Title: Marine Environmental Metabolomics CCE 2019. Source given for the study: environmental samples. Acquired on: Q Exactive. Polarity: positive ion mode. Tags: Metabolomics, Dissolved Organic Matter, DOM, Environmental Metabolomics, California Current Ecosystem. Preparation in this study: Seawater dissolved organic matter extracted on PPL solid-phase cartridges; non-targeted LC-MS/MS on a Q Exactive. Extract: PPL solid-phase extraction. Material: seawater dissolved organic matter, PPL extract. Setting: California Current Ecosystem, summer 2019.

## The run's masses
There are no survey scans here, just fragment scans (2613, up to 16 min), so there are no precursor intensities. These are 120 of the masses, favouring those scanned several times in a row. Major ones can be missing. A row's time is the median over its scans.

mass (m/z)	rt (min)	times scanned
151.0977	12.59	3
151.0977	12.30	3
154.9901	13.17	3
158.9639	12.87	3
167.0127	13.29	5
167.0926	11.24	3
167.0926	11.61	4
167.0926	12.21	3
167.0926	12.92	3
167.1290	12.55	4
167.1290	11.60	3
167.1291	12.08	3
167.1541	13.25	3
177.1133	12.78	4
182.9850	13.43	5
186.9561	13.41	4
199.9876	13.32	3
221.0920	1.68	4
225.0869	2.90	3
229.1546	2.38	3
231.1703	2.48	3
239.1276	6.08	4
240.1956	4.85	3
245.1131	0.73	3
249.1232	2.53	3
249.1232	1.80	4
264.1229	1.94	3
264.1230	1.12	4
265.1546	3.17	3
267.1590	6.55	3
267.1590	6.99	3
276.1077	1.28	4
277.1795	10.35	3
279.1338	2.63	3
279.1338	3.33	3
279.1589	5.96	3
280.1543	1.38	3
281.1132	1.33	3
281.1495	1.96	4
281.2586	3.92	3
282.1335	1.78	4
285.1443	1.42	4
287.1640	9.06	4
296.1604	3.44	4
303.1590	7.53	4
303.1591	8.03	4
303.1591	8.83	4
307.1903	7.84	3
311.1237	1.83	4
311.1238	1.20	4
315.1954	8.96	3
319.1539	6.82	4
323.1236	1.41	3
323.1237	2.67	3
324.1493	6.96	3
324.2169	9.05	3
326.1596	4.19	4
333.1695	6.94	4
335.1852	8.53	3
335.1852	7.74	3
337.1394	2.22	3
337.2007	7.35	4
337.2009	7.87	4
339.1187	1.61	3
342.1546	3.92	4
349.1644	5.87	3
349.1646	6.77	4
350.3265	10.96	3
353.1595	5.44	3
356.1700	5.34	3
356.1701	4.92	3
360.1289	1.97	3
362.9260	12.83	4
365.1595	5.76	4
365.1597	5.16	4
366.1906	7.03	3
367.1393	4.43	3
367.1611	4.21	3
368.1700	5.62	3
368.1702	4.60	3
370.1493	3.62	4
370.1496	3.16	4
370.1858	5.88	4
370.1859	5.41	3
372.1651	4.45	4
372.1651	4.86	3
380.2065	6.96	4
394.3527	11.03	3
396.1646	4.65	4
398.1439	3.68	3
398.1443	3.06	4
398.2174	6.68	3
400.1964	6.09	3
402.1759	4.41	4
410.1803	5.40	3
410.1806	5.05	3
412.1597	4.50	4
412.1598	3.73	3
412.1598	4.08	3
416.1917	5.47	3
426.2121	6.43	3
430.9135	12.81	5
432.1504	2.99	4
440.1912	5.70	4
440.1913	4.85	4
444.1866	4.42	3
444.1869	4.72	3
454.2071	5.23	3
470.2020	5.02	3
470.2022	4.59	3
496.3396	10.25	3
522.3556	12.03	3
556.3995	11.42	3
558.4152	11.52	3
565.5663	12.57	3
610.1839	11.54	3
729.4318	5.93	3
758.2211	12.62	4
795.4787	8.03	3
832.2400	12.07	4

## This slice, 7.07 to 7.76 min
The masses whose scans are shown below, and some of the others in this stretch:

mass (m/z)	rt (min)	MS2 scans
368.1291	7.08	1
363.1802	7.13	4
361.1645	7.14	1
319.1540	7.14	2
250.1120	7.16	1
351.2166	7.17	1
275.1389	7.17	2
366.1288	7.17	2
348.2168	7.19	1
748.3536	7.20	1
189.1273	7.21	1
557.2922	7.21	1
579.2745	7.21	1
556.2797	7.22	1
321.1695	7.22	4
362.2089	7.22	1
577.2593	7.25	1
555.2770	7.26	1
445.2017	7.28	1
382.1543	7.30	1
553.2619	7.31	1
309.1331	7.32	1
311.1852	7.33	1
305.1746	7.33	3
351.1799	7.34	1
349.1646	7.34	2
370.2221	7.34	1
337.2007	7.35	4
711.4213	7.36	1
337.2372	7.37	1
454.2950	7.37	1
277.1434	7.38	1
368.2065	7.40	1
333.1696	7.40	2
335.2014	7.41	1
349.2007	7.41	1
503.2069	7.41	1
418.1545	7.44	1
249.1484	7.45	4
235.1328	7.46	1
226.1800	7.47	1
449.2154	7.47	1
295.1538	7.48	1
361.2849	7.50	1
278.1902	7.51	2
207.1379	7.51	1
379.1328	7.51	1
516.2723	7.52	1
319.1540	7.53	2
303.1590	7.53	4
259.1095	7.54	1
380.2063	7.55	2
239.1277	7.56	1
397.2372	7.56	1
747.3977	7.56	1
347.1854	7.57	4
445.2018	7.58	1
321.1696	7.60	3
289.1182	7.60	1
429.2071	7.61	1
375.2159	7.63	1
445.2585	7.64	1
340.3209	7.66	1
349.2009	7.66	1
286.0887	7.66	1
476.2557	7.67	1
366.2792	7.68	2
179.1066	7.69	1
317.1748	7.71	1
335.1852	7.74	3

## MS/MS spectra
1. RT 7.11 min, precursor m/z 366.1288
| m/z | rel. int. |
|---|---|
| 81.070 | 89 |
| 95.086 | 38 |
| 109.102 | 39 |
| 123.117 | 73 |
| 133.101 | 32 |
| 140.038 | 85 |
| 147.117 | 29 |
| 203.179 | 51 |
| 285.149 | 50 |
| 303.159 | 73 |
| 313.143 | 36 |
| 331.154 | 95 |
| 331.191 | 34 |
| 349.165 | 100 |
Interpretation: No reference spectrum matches. Formula: undetermined. By mass alone: 147.117 C11H15+, 123.117 C9H15+, 109.102 C8H13+, 95.086 C7H11+, 81.070 C6H9+.

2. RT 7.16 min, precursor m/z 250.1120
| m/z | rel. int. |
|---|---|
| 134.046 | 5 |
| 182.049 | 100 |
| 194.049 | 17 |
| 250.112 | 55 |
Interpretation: Tentatively N-(3-methylbut-2-enyl)-2-methylsulfanyl-7H-purin-6-amine, CSc1nc(NCC=C(C)C)c2[nH]cnc2n1 (C11H15N5S, [M+H]+). Estimated probability 0.61.
Ranked candidates for C11H15N5S [M+H]+: N-(3-methylbut-2-enyl)-2-methylsulfanyl-7H-purin-6-amine, CSc1nc(NCC=C(C)C)c2[nH]cnc2n1: 0.61; other: 0.39
Peaks: 134.046 C5H4N5+; 182.049 C6H8N5S+ loss of C5H8; 194.049 C7H8N5S+ loss of C4H8; 250.112 C11H16N5S+ precursor

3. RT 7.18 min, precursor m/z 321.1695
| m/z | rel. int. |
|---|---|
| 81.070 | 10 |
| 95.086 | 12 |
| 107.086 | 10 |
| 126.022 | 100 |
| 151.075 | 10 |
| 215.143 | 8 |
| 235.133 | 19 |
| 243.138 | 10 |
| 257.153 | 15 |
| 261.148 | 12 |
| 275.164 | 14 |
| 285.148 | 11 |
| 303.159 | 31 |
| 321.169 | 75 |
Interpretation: C18H25O5+; most likely C18H24O5 as [M+H]+. No structure assigned.

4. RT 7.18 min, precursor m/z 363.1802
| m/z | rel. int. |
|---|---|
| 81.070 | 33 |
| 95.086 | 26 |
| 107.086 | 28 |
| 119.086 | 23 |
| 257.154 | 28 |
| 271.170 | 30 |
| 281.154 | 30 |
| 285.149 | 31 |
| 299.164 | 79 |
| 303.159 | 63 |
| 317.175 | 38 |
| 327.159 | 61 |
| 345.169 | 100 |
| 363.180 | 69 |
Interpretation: C20H27O6+; most likely C20H26O6 as [M+H]+. No structure assigned. Estimated probability 0.92.
Peaks: 81.070 C6H9+; 95.086 C7H11+; 107.086 C8H11+; 119.086 C9H11+; 257.154 C17H21O2+; 271.170 C18H23O2+ loss of C2H4O4; 281.154 C19H21O2+; 285.149 C18H21O3+ loss of C2H6O3; 317.175 C19H25O4+ loss of CH2O2; 327.159 C20H23O4+ loss of 2 H2O; 363.180 C20H27O6+ precursor

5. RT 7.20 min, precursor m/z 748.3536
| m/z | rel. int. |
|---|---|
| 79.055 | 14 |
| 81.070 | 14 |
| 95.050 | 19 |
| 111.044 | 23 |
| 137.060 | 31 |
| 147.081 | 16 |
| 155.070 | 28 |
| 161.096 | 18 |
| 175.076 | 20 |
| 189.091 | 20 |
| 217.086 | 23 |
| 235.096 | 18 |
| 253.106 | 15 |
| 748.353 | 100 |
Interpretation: C38H54NO14+; most likely C38H50O14 as [M+NH4]+. No structure assigned. Estimated probability 0.81.
Peaks: 79.055 C6H7+; 81.070 C6H9+; 95.050 C6H7O+; 111.044 C6H7O2+; 137.060 C8H9O2+; 147.081 C10H11O+; 155.070 C8H11O3+; 161.096 C11H13O+; 175.076 C11H11O2+; 189.091 C12H13O2+; 217.086 C13H13O3+; 748.353 C38H54NO14+ precursor

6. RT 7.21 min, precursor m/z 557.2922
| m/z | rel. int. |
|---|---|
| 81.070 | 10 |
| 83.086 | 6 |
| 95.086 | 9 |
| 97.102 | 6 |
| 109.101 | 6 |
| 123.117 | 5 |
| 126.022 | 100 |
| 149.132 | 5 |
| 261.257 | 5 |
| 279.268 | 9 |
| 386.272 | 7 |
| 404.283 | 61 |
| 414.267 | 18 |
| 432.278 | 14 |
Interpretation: C24H49N2O8S2+; most likely C24H48N2O8S2 as [M+H]+. No structure assigned. Estimated probability 0.78.
Ranked candidates for C24H48N2O8S2 [M+H]+: O=C(CCCCCCCCCCCCCCCCCCC(=O)NCCS(=O)(=O)O)NCCS(=O)(=O)O (in silico): 0.10; other: 0.90
Peaks: 81.070 C6H9+; 83.086 C6H11+; 95.086 C7H11+; 97.102 C7H13+; 109.101 C8H13+; 123.117 C9H15+; 126.022 C2H8NO3S+; 149.132 C11H17+; 261.257 C19H33+; 279.268 C19H35O+; 386.272 C21H40NO3S+

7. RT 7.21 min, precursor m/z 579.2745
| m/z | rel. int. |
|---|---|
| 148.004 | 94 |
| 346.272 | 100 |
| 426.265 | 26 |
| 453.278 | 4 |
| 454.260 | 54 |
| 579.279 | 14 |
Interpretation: Comes out with scan 6, and the two masses fit one molecule, C24H48N2O8S2, as [M+H]+ there and [M+Na]+ here. The ion is then C24H48N2NaO8S2+.
Peaks: 346.272 C20H37NNaO2+; 426.265 C21H41NNaO4S+; 453.278 C22H42N2NaO4S+; 454.260 C22H41NNaO5S+; 579.279 C24H48N2NaO8S2+ precursor

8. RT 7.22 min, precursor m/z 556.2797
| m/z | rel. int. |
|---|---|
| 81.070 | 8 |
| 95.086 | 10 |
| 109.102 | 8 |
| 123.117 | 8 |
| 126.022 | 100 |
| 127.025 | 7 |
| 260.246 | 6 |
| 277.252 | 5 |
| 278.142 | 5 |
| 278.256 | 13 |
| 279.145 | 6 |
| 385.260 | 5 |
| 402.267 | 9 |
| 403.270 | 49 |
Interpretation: Tentative composition C24H47N2O8S2+. The selected precursor is its M+1 isotope peak. Estimated probability 0.71.

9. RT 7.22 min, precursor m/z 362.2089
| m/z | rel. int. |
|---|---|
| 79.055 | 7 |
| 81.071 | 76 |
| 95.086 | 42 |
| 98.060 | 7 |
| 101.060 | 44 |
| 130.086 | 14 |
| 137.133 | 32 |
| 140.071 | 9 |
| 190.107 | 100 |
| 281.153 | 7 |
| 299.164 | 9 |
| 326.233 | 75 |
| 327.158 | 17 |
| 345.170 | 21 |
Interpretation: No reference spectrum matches. Formula: undetermined. Losses from the precursor: HCl to 326.233. By mass alone: 140.071 C7H10NO2+, 137.133 C10H17+, 130.086 C6H12NO2+, 101.060 C5H9O2+, 98.060 C5H8NO+, 95.086 C7H11+, 81.071 C6H9+, 79.055 C6H7+.

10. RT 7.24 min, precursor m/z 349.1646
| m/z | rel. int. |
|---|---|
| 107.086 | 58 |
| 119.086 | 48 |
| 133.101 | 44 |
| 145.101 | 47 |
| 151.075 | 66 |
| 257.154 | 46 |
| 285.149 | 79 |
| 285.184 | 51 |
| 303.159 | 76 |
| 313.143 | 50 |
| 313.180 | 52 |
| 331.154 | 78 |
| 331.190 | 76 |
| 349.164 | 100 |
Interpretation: C19H25O6+; most likely C19H24O6 as [M+H]+. No structure assigned. Estimated probability 0.86.
Peaks: 107.086 C8H11+; 119.086 C9H11+; 151.075 C9H11O2+; 257.154 C17H21O2+ loss of C2H4O4; 285.149 C18H21O3+ loss of CH2O2 + H2O; 303.159 C18H23O4+ loss of CH2O2; 349.164 C19H25O6+ precursor

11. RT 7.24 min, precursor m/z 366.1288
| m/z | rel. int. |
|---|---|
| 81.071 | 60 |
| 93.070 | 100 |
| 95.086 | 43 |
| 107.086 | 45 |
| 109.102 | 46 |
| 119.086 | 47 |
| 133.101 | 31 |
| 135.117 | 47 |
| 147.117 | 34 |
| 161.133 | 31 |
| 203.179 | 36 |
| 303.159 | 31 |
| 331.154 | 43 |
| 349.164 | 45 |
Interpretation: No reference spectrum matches. Tentative formulas, best first: C19H25ClNO2S+, score 0.33. By mass alone: 161.133 C12H17+, 147.117 C11H15+, 135.117 C10H15+, 119.086 C9H11+, 109.102 C8H13+, 107.086 C8H11+, 95.086 C7H11+, 93.070 C7H9+, 81.071 C6H9+.

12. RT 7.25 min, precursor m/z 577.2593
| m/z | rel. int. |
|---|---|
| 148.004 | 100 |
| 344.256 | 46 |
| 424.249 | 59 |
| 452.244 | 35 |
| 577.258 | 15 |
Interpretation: Tentative composition C24H46N2NaO8S2+. Estimated probability 0.61.
Peaks: 344.256 C20H35NNaO2+; 424.249 C21H39NNaO4S+; 452.244 C22H39NNaO5S+; 577.258 C24H46N2NaO8S2+ precursor

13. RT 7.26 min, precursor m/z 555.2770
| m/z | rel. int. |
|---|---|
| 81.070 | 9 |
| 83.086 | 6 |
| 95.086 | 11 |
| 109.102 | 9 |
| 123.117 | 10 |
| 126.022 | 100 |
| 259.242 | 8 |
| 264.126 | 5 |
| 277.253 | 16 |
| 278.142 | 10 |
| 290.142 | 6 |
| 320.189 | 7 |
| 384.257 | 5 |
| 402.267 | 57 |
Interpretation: C24H47N2O8S2+; most likely C24H46N2O8S2 as [M+H]+. No structure assigned. Estimated probability 0.76.
Peaks: 81.070 C6H9+; 83.086 C6H11+; 95.086 C7H11+; 109.102 C8H13+; 123.117 C9H15+; 126.022 C2H8NO3S+; 259.242 C19H31+; 277.253 C19H33O+; 402.267 C21H40NO4S+

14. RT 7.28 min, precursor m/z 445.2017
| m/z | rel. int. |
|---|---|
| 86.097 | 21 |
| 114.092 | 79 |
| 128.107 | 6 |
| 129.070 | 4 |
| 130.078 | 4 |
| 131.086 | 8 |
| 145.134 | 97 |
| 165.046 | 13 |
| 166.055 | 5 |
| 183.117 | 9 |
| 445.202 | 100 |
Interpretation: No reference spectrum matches. Formula: undetermined. By mass alone: 145.134 C7H17N2O+, 131.086 C10H11+, 128.107 C7H14NO+, 114.092 C6H12NO+, 86.097 C5H12N+. Possible markers: 86.097 (leucine or isoleucine immonium).

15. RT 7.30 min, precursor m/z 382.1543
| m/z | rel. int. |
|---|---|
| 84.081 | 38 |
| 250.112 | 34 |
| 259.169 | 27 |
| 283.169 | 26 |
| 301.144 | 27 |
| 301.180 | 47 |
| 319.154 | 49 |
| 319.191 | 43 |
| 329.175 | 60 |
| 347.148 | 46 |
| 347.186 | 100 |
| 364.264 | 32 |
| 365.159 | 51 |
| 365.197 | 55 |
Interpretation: Tentative composition C16H24N5O4S+. Estimated probability 0.86.
Peaks: 84.081 C5H10N+; 259.169 C15H21N3O+•; 301.144 C16H19N3O3+•; 319.154 C16H21N3O4+•

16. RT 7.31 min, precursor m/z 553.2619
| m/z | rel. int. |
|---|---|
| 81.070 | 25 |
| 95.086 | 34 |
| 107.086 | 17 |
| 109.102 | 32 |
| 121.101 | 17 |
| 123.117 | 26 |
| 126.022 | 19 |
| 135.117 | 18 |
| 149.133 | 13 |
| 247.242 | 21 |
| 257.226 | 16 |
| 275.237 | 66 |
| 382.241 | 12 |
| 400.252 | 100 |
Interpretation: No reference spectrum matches. Formula: undetermined. By mass alone: 149.133 C11H17+, 135.117 C10H15+, 123.117 C9H15+, 109.102 C8H13+, 107.086 C8H11+, 95.086 C7H11+, 81.070 C6H9+.

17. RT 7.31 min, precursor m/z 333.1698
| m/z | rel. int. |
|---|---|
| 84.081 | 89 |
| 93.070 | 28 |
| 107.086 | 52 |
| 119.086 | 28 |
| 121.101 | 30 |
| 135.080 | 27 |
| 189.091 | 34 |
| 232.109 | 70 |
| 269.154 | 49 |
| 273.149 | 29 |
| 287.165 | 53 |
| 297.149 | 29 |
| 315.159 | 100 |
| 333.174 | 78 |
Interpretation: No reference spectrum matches. Formula: undetermined. Losses from the precursor: H2O to 315.159, CH2O2 to 287.165, C2H4O2 to 273.149, CH2O2 + H2O to 269.154. By mass alone: 135.080 C9H11O+, 119.086 C9H11+, 107.086 C8H11+, 93.070 C7H9+, 84.081 C5H10N+. Possible markers: 84.081 (lysine or pipecolate immonium).

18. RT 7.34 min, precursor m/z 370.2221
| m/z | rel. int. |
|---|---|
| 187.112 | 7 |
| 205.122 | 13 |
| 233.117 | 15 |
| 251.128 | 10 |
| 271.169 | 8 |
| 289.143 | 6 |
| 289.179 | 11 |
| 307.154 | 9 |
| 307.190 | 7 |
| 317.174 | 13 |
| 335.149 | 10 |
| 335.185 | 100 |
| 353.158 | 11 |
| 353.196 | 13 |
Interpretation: C19H32NO6+; most likely C19H28O6 as [M+NH4]+. No structure assigned.

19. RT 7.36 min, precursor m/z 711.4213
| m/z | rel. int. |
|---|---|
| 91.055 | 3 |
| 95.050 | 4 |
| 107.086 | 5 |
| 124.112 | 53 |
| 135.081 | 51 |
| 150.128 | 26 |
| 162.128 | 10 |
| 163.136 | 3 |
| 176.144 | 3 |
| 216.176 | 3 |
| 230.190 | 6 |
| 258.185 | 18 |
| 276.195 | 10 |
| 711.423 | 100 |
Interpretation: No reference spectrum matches. Formula: undetermined. By mass alone: 150.128 C10H16N+, 135.081 C9H11O+, 124.112 C8H14N+, 107.086 C8H11+, 95.050 C6H7O+, 91.055 C7H7+.

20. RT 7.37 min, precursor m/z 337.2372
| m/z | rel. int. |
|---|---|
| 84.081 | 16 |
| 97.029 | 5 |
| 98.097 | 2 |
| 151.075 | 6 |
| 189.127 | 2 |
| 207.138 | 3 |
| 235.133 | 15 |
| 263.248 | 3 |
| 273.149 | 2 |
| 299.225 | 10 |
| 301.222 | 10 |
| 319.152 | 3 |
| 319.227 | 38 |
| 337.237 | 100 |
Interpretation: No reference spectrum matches. Formula: undetermined. Losses from the precursor: H2O to 319.227. By mass alone: 98.097 C6H12N+, 97.029 C5H5O2+, 84.081 C5H10N+. Possible markers: 84.081 (lysine or pipecolate immonium).

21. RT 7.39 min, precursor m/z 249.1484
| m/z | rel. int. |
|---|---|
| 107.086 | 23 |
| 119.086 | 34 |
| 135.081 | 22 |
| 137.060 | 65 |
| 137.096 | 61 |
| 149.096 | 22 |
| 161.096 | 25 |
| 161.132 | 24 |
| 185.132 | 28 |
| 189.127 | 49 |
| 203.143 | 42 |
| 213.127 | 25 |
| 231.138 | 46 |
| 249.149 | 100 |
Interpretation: C15H21O3+; most likely C15H20O3 as [M+H]+. No structure assigned. Estimated probability 0.78.
Peaks: 107.086 C8H11+; 119.086 C9H11+; 135.081 C9H11O+; 137.060 C8H9O2+; 137.096 C9H13O+; 149.096 C10H13O+; 161.096 C11H13O+ loss of C4H8O2; 161.132 C12H17+ loss of C3H4O3; 185.132 C14H17+ loss of CH2O2 + H2O; 189.127 C13H17O+ loss of C2H4O2; 203.143 C14H19O+ loss of CH2O2; 213.127 C15H17O+ loss of 2 H2O; 231.138 C15H19O2+ loss of H2O; 249.149 C15H21O3+ precursor

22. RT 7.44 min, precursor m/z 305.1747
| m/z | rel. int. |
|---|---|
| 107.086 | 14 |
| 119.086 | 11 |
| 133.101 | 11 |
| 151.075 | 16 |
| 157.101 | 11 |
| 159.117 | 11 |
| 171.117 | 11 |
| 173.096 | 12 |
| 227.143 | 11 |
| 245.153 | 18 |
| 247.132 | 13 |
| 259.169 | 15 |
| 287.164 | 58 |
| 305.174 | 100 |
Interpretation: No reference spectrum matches. Formula: undetermined. Losses from the precursor: C2H4O2 to 245.153, C6H10O4 to 159.117. By mass alone: 159.117 C12H15+, 119.086 C9H11+, 107.086 C8H11+.

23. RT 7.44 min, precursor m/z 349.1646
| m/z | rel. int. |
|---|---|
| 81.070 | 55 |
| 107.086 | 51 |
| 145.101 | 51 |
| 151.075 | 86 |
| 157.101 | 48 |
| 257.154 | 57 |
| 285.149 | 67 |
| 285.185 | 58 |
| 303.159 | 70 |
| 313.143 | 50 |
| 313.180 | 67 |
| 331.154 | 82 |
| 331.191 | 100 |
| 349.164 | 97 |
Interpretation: C19H25O6+; most likely C19H24O6 as [M+H]+. No structure assigned. Estimated probability 0.85.
Peaks: 81.070 C6H9+; 107.086 C8H11+; 151.075 C9H11O2+; 257.154 C17H21O2+ loss of C2H4O4; 285.149 C18H21O3+ loss of CH2O2 + H2O; 303.159 C18H23O4+ loss of CH2O2; 313.143 C19H21O4+ loss of 2 H2O; 349.164 C19H25O6+ precursor

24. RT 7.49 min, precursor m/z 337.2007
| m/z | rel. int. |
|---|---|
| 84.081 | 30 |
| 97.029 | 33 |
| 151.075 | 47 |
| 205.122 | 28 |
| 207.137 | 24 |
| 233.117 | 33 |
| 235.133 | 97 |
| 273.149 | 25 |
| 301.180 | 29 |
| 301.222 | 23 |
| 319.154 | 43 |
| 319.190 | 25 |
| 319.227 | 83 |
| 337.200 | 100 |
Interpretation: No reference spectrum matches. Formula: undetermined. Losses from the precursor: H2O to 319.190, 2 H2O to 301.180. By mass alone: 97.029 C5H5O2+, 84.081 C5H10N+. Possible markers: 84.081 (lysine or pipecolate immonium).

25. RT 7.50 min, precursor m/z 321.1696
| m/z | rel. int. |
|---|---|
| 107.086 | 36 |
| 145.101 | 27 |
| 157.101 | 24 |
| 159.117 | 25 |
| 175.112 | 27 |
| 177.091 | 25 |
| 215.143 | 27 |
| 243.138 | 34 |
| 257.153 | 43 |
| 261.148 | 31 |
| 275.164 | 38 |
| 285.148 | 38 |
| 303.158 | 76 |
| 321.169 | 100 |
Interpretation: C18H25O5+; most likely C18H24O5 as [M+H]+. No structure assigned. Estimated probability 0.90.
Peaks: 107.086 C8H11+; 159.117 C12H15+; 175.112 C12H15O+; 177.091 C11H13O2+; 215.143 C15H19O+; 243.138 C16H19O2+ loss of C2H6O3; 321.169 C18H25O5+ precursor

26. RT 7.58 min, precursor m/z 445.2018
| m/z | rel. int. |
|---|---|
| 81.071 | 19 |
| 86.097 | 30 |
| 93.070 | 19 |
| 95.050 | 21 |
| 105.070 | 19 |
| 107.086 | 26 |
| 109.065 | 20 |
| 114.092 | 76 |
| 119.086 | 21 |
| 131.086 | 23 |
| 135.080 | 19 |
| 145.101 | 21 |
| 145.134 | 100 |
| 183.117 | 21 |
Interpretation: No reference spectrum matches. Tentative formulas, best first: C29H25N4O+, score 0.34. By mass alone: 145.134 C7H17N2O+, 135.080 C9H11O+, 131.086 C10H11+, 119.086 C9H11+, 114.092 C6H12NO+, 109.065 C7H9O+, 107.086 C8H11+, 105.070 C8H9+, 95.050 C6H7O+, 93.070 C7H9+, 86.097 C5H12N+. Possible markers: 86.097 (leucine or isoleucine immonium).

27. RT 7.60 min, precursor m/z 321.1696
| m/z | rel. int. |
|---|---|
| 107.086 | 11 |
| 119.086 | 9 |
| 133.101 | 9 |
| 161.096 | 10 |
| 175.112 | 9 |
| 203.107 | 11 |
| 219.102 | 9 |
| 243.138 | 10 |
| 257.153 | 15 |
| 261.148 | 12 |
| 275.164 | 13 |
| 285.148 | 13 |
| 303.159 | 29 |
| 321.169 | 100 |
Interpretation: C18H25O5+; most likely C18H24O5 as [M+H]+. No structure assigned. Estimated probability 0.87.
Peaks: 107.086 C8H11+; 119.086 C9H11+; 161.096 C11H13O+; 175.112 C12H15O+; 203.107 C13H15O2+; 219.102 C13H15O3+; 243.138 C16H19O2+ loss of C2H6O3; 257.153 C17H21O2+ loss of CH2O2 + H2O; 261.148 C16H21O3+ loss of C2H4O2; 275.164 C17H23O3+ loss of CH2O2; 321.169 C18H25O5+ precursor

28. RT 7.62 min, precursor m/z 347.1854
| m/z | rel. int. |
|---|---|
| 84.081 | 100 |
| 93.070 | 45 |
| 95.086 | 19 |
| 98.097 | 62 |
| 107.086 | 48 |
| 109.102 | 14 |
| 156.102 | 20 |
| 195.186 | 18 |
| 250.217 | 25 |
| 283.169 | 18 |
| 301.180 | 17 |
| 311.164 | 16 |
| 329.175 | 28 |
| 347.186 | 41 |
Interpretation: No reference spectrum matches. Formula: undetermined. Losses from the precursor: 2 H2O to 311.164, CH2O2 to 301.180. By mass alone: 156.102 C8H14NO2+, 109.102 C8H13+, 107.086 C8H11+, 98.097 C6H12N+, 95.086 C7H11+, 93.070 C7H9+, 84.081 C5H10N+. Possible markers: 84.081 (lysine or pipecolate immonium).

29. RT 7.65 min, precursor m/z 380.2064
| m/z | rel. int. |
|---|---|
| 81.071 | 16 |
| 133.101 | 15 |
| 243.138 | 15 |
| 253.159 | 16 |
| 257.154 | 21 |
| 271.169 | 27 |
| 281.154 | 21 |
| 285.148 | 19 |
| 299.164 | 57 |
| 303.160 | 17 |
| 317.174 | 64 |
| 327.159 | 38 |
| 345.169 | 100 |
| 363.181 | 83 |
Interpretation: C20H30NO6+; most likely C20H26O6 as [M+NH4]+. No structure assigned. Estimated probability 0.96.
Peaks: 81.071 C6H9+; 243.138 C16H19O2+; 253.159 C18H21O+; 257.154 C17H21O2+; 271.169 C18H23O2+; 281.154 C19H21O2+; 285.148 C18H21O3+; 299.164 C19H23O3+; 303.160 C18H23O4+ loss of C2H7NO2; 327.159 C20H23O4+ loss of 2 H2O + NH3; 363.181 C20H27O6+ loss of NH3

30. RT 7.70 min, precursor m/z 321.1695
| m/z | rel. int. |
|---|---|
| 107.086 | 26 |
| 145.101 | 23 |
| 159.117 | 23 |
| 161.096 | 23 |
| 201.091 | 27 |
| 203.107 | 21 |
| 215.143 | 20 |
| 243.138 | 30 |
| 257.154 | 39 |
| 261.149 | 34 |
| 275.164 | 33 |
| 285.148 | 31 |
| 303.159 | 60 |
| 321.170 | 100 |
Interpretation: C18H25O5+; most likely C18H24O5 as [M+H]+. No structure assigned. Estimated probability 0.89.
Peaks: 107.086 C8H11+; 159.117 C12H15+; 161.096 C11H13O+; 201.091 C13H13O2+; 203.107 C13H15O2+; 215.143 C15H19O+; 243.138 C16H19O2+ loss of C2H6O3; 257.154 C17H21O2+ loss of CH2O2 + H2O; 261.149 C16H21O3+ loss of C2H4O2; 275.164 C17H23O3+ loss of CH2O2; 285.148 C18H21O3+ loss of 2 H2O; 303.159 C18H23O4+ loss of H2O; 321.170 C18H25O5+ precursor

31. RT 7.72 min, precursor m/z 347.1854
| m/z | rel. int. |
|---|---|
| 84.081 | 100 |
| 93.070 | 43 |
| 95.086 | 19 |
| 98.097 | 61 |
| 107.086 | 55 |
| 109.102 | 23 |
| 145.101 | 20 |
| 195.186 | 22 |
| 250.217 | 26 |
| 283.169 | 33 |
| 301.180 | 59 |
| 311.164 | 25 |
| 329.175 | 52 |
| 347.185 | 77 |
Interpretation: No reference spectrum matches. Formula: undetermined. Losses from the precursor: H2O to 329.175, 2 H2O to 311.164, CH2O2 to 301.180, CH2O2 + H2O to 283.169. By mass alone: 109.102 C8H13+, 107.086 C8H11+, 98.097 C6H12N+, 95.086 C7H11+, 93.070 C7H9+, 84.081 C5H10N+. Possible markers: 84.081 (lysine or pipecolate immonium).

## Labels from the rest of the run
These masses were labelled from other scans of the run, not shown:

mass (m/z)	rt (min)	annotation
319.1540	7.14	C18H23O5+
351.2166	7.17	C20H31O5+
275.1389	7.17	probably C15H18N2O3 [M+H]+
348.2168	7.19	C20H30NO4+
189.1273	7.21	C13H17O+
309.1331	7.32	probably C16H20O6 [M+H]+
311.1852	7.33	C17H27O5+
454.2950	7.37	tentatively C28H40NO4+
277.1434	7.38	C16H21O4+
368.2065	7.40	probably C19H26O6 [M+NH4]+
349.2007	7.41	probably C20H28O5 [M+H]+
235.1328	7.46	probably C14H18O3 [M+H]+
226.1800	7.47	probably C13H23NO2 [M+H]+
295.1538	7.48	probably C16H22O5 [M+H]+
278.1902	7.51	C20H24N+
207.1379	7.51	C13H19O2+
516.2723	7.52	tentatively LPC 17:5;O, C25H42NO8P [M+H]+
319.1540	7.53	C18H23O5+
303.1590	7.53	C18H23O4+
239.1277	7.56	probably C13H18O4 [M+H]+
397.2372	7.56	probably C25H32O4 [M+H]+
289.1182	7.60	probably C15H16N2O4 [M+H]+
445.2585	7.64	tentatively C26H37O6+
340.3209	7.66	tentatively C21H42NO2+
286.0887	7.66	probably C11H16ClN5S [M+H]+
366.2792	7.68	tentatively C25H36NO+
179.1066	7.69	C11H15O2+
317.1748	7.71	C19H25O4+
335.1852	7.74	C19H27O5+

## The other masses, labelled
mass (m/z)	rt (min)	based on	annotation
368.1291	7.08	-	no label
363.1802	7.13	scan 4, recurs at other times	probably C20H26O6 [M+H]+ (perhaps background, or a peak's tail)
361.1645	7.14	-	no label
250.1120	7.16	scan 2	tentatively N-(3-methylbut-2-enyl)-2-methylsulfanyl-7H-purin-6-amine, C11H15N5S [M+H]+
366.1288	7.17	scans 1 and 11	no label
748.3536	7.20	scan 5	probably C38H50O14 [M+NH4]+
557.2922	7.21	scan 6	probably C24H48N2O8S2 [M+H]+
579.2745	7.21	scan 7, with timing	probably [M+Na]+ of the molecule that gives 557.2922 (C24H48N2O8S2)
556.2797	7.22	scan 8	perhaps an isotope peak of C24H47N2O8S2+
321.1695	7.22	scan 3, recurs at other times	probably C18H24O5 [M+H]+ (perhaps background, or a peak's tail)
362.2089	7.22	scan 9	no label
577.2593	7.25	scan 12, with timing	probably [M+Na]+ of the molecule that gives 555.2770 (C24H46N2O8S2)
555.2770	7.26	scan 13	probably C24H46N2O8S2 [M+H]+
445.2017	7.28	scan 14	no label
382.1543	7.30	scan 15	tentatively C16H24N5O4S+
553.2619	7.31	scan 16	no label
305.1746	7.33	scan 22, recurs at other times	no label (perhaps background, or a peak's tail)
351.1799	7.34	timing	probably [M+H]+ of the molecule that gives 368.2065 (C19H26O6)
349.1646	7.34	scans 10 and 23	probably C19H24O6 [M+H]+
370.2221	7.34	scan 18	probably C19H28O6 [M+NH4]+
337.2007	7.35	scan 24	no label
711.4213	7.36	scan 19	no label
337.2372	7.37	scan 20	no label
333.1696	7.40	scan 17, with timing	probably [M+H-H2O]+ of the molecule that gives 368.2065 (C19H26O6)
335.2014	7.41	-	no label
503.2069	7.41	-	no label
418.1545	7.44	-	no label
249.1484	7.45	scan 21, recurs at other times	probably C15H20O3 [M+H]+ (perhaps background, or a peak's tail)
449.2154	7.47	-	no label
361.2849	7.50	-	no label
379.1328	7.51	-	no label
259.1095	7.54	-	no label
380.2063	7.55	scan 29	probably C20H26O6 [M+NH4]+
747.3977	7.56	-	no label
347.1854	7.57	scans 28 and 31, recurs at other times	no label (perhaps background, or a peak's tail)
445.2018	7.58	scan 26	no label
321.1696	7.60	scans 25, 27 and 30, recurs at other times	probably C18H24O5 [M+H]+ (perhaps background, or a peak's tail)
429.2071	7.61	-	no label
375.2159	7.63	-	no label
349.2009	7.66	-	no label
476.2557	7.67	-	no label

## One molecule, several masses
- At 7.21 min, 2 masses probably come from one molecule, C24H48N2O8S2: 557.2922 [M+H]+ and 579.2745 [M+Na]+.
- At 7.26 min, 2 masses probably come from one molecule, C24H46N2O8S2: 555.2770 [M+H]+ and 577.2593 [M+Na]+.
- At 7.40 min, 3 masses probably come from one molecule, C19H26O6: 368.2065 [M+NH4]+, 351.1799 [M+H]+ and 333.1696 [M+H-H2O]+.